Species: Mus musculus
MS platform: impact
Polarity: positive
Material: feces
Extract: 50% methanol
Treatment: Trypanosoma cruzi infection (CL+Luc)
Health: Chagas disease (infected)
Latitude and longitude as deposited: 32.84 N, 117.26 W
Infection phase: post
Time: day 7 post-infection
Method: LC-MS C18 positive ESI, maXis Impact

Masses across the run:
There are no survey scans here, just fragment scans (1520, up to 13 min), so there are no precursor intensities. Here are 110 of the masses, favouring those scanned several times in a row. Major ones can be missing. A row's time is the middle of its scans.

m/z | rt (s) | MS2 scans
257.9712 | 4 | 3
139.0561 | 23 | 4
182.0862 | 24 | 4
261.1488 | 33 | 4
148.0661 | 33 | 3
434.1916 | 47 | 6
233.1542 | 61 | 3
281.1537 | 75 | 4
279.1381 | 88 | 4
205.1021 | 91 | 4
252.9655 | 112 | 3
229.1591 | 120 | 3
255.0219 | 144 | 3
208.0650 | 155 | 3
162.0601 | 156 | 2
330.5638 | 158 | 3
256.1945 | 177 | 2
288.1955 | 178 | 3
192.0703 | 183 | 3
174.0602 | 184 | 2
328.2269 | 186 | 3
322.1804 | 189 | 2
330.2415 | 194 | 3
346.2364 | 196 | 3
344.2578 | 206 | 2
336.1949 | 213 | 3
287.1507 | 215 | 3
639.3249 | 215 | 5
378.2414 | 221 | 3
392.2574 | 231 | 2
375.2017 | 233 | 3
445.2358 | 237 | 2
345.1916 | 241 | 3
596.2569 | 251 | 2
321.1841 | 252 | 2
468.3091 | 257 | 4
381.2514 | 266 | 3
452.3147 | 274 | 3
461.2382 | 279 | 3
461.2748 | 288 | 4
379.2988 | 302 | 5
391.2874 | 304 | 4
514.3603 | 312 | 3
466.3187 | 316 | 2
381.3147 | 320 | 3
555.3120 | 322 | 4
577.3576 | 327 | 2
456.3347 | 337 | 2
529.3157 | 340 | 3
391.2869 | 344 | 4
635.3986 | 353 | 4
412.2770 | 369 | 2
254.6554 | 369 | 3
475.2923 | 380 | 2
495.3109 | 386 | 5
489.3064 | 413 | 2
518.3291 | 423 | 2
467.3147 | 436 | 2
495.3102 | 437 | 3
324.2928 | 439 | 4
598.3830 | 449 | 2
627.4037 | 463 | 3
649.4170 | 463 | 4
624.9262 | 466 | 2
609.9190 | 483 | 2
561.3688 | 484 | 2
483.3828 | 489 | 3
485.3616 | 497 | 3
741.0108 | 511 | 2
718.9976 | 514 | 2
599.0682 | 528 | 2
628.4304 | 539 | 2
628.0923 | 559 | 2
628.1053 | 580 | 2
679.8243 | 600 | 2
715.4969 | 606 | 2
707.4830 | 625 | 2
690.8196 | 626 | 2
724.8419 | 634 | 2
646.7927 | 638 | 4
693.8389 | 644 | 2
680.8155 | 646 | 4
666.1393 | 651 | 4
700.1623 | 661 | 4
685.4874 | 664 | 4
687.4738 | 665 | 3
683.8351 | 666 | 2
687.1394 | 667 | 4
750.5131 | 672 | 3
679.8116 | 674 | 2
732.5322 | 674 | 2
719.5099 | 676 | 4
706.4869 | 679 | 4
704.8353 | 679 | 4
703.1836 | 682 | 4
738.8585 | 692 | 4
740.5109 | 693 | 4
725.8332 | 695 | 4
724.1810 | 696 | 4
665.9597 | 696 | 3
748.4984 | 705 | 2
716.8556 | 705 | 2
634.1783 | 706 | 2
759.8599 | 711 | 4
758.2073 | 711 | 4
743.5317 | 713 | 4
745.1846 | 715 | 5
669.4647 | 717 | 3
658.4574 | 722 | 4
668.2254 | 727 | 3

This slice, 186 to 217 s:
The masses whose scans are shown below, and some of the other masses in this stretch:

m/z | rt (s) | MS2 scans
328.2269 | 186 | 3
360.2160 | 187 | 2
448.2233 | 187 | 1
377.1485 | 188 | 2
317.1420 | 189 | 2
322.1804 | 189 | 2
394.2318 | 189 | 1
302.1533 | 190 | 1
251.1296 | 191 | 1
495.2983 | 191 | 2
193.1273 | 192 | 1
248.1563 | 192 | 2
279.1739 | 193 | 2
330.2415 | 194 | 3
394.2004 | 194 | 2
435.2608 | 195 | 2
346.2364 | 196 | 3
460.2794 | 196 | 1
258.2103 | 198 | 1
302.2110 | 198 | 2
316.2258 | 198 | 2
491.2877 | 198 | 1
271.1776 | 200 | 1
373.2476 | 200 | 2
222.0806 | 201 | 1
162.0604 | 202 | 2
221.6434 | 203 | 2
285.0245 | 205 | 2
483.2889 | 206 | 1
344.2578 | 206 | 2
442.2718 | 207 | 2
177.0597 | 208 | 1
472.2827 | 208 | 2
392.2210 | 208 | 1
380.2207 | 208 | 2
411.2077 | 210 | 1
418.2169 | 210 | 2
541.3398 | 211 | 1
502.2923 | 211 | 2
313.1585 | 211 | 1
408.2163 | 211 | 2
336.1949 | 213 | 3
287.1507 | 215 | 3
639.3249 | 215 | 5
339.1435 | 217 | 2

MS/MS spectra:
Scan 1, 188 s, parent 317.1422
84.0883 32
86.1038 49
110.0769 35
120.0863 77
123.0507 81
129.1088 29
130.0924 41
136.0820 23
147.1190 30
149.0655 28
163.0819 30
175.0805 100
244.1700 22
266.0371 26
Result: Best ion formula, uncertain: C18H21O5+. A better scan would help confirm this. Much of the strong signal is not assigned to this ion.

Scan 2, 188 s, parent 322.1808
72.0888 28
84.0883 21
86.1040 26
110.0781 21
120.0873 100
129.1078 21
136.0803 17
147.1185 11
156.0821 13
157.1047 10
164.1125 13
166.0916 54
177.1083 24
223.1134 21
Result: Best ion formula, uncertain: C16H24N3O4+. A better scan would help confirm this. Much of the strong signal is not assigned to this ion.

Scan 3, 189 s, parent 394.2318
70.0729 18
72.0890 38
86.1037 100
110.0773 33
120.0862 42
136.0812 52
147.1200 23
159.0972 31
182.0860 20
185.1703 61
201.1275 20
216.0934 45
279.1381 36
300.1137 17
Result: Best ion formula, uncertain: C20H32N3O5+. A better scan would help confirm this.

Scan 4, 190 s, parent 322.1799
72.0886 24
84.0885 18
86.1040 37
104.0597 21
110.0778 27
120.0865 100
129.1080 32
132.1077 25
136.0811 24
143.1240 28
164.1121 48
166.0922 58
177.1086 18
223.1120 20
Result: Best ion formula, uncertain: C16H24N3O4+. A better scan would help confirm this. Much of the strong signal is not assigned to this ion.

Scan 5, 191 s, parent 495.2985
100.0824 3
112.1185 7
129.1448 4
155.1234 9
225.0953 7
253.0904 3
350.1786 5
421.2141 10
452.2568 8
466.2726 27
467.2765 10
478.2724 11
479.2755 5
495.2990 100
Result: Ion C28H39N4O4+, likely [M+H]+ of C28H38N4O4; structure open. Likely class: Macrolactams.
Chance of each structure for C28H38N4O4 [M+H]+: O=C1CC2NCCCNCCCCN(CCCN1)C(=O)CCc1ccc(O)c(c1)Oc1ccc2cc1 (in silico) (17%); not listed (83%)
Peak formulas, by exact mass: 495.2990: precursor; 478.2724: C28H36N3O4+ (loss of NH3); 466.2726: C27H36N3O4+ (loss of CH3N); 452.2568: C26H34N3O4+ (loss of C2H5N); 421.2141: C25H29N2O4+ (loss of C3H10N2); 350.1786: C22H24NO3+

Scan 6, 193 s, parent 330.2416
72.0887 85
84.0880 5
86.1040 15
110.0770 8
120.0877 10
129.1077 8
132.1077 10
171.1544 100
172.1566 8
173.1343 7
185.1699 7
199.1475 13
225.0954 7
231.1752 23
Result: Best ion formula, uncertain: C16H32N3O4+. Much of the strong signal is not assigned to this ion.

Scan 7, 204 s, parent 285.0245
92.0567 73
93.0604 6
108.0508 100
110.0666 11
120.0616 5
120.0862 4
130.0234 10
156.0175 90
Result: Best ion formula, uncertain: C10H10ClN4O2S+. A better scan would help confirm this. Much of the strong signal is not assigned to this ion.

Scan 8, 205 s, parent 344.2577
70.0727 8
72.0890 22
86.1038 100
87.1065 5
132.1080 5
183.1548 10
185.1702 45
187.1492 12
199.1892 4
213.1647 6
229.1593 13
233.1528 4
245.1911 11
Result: Ion C17H34N3O4+, likely [M+H]+ of C17H33N3O4; structure open. Much of the strong signal is not assigned to this ion.

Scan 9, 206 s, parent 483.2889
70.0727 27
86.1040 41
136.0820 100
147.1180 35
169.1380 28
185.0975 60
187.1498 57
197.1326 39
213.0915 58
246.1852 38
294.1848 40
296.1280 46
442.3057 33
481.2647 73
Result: By mass alone: 147.1180 C11H15+.

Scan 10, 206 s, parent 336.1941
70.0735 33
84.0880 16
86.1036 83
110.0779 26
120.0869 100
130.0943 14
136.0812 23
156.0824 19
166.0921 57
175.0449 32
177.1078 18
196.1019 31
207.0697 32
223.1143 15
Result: Best ion formula, uncertain: C17H26N3O4+. A better scan would help confirm this. Much of the strong signal is not assigned to this ion.

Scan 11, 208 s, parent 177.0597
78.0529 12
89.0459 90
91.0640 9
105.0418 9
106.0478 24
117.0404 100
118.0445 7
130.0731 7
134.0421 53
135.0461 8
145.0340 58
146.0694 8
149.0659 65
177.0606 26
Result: Best ion formula, uncertain: C7H13O3S+. A better scan would help confirm this. Much of the strong signal is not assigned to this ion.

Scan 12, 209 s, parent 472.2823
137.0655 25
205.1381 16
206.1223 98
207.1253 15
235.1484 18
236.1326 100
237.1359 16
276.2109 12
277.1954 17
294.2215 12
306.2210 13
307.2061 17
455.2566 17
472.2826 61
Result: Best ion formula, uncertain: C26H38N3O5+.
Chance of each structure for C26H37N3O5 [M+H]+: COc1cc(CCC(=O)NCCCN(CCCCN)C(=O)CCc2ccc(O)cc2)ccc1O (in silico) (7%); COc1cc(CCC(=O)NCCCCNCCCNC(=O)CCc2ccc(O)cc2)ccc1O (in silico) (3%); not listed (90%)
Peak formulas, by exact mass: 472.2826: precursor; 455.2566: C26H35N2O5+ (loss of NH3); 277.1954: C21H25+; 235.1484: C18H19+

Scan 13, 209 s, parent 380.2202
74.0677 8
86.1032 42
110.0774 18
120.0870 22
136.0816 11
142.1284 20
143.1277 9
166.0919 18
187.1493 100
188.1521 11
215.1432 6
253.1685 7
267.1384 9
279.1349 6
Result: Ion C19H30N3O5+, likely [M+H]+ of C19H29N3O5; structure open.

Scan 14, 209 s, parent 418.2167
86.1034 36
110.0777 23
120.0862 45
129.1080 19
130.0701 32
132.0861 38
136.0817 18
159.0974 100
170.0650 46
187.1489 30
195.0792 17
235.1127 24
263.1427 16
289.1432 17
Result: No confident match or formula.

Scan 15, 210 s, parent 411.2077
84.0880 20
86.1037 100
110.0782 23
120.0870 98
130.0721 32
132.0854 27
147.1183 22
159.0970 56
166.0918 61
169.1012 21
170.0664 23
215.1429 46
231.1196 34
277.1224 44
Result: By mass alone: 147.1183 C11H15+.

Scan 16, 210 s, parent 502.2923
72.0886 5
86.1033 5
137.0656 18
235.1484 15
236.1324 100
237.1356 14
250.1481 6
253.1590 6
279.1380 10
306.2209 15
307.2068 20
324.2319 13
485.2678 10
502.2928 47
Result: Best ion formula, uncertain: C27H40N3O6+.
Chance of each structure for C27H39N3O6 [M+H]+: COc1cc(CCC(=O)NCCCN(CCCCN)C(=O)CCc2ccc(O)c(OC)c2)ccc1O (in silico) (9%); COc1cc(CCC(=O)NCCCCNCCCNC(=O)CCc2ccc(O)c(OC)c2)ccc1O (in silico) (4%); not listed (87%)
Peak formulas, by exact mass: 502.2928: precursor; 485.2678: C27H37N2O6+ (loss of NH3); 307.2068: C22H27O+; 253.1590: C18H21O+; 235.1484: C18H19+

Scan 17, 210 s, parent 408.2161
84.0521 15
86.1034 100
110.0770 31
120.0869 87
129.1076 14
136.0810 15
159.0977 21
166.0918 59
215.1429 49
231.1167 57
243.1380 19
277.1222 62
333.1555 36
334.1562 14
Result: Best ion formula, uncertain: C20H30N3O6+. A better scan would help confirm this.

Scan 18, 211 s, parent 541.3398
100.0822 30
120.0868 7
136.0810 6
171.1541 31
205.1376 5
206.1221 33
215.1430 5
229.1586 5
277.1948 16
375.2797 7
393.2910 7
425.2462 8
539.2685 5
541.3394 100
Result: Best ion formula, uncertain: C30H45N4O5+. A better scan would help confirm this.

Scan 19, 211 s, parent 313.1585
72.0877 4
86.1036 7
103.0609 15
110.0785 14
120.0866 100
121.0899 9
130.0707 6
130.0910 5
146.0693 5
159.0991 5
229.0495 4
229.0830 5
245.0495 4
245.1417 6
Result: Best ion formula, uncertain: C18H21N2O3+. A better scan would help confirm this. Much of the strong signal is not assigned to this ion.

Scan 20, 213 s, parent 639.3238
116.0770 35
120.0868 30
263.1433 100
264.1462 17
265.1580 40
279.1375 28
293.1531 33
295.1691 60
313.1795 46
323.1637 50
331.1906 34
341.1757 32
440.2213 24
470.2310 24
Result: Best ion formula, uncertain: C30H47N4O11+.
Chance of each structure for C30H46N4O11 [M+H]+: CC(C)CC(NC(=O)C(NCC(=O)C(O)C(O)C(O)CO)C(C)O)C(=O)NC(Cc1ccccc1)C(=O)N1CCCC1C(=O)O (in silico) (14%); not listed (86%)

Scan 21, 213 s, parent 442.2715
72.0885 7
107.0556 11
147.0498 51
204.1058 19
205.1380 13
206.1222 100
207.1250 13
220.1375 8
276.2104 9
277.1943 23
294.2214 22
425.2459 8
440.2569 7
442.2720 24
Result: The ion is C25H36N3O4+. A better scan would help confirm this. Much of the strong signal is not assigned to this ion.

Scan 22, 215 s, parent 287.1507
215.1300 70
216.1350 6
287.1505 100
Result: Candidate ion formulas, none certain: C14H23O6+ 0.59. If right, neutral C14H22O6, [M+H]+.

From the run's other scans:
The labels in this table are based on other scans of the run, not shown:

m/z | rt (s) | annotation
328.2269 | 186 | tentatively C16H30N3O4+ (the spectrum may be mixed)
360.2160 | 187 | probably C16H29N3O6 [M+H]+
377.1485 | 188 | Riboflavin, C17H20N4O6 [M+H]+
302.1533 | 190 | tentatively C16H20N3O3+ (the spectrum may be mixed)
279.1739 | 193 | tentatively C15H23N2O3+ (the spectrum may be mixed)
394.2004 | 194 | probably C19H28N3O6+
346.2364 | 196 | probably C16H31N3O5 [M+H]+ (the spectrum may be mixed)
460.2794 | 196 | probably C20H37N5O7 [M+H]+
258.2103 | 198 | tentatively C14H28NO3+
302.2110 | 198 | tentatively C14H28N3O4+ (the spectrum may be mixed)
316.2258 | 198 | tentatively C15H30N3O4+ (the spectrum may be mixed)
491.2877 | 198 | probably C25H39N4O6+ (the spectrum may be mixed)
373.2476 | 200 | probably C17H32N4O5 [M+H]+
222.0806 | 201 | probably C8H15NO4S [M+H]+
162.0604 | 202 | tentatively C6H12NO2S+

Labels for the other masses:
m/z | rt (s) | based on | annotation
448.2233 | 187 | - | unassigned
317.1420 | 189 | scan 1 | tentatively C18H21O5+ (the spectrum may be mixed)
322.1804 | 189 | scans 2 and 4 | tentatively C16H24N3O4+ (the spectrum may be mixed)
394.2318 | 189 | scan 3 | tentatively C20H32N3O5+
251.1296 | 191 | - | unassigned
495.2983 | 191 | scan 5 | probably C28H38N4O4 [M+H]+
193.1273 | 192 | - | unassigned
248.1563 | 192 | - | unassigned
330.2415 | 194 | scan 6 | tentatively C16H32N3O4+ (the spectrum may be mixed)
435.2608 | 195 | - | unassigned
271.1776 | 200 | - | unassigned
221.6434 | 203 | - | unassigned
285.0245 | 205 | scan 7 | tentatively C10H10ClN4O2S+ (the spectrum may be mixed)
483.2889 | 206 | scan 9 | unassigned
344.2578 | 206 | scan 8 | probably C17H33N3O4 [M+H]+ (the spectrum may be mixed)
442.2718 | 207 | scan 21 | probably C25H36N3O4+ (the spectrum may be mixed)
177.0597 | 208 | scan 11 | tentatively C7H13O3S+ (the spectrum may be mixed)
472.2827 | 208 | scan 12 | tentatively C26H38N3O5+
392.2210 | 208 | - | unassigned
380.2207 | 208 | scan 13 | probably C19H29N3O5 [M+H]+
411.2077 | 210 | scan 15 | unassigned
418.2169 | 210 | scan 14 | unassigned
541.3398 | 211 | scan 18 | tentatively C30H45N4O5+
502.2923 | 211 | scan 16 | tentatively C27H40N3O6+
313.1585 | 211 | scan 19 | tentatively C18H21N2O3+ (the spectrum may be mixed)
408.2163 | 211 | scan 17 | tentatively C20H30N3O6+
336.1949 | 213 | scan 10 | tentatively C17H26N3O4+ (the spectrum may be mixed)
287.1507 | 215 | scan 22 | unassigned
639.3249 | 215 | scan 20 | tentatively C30H47N4O11+
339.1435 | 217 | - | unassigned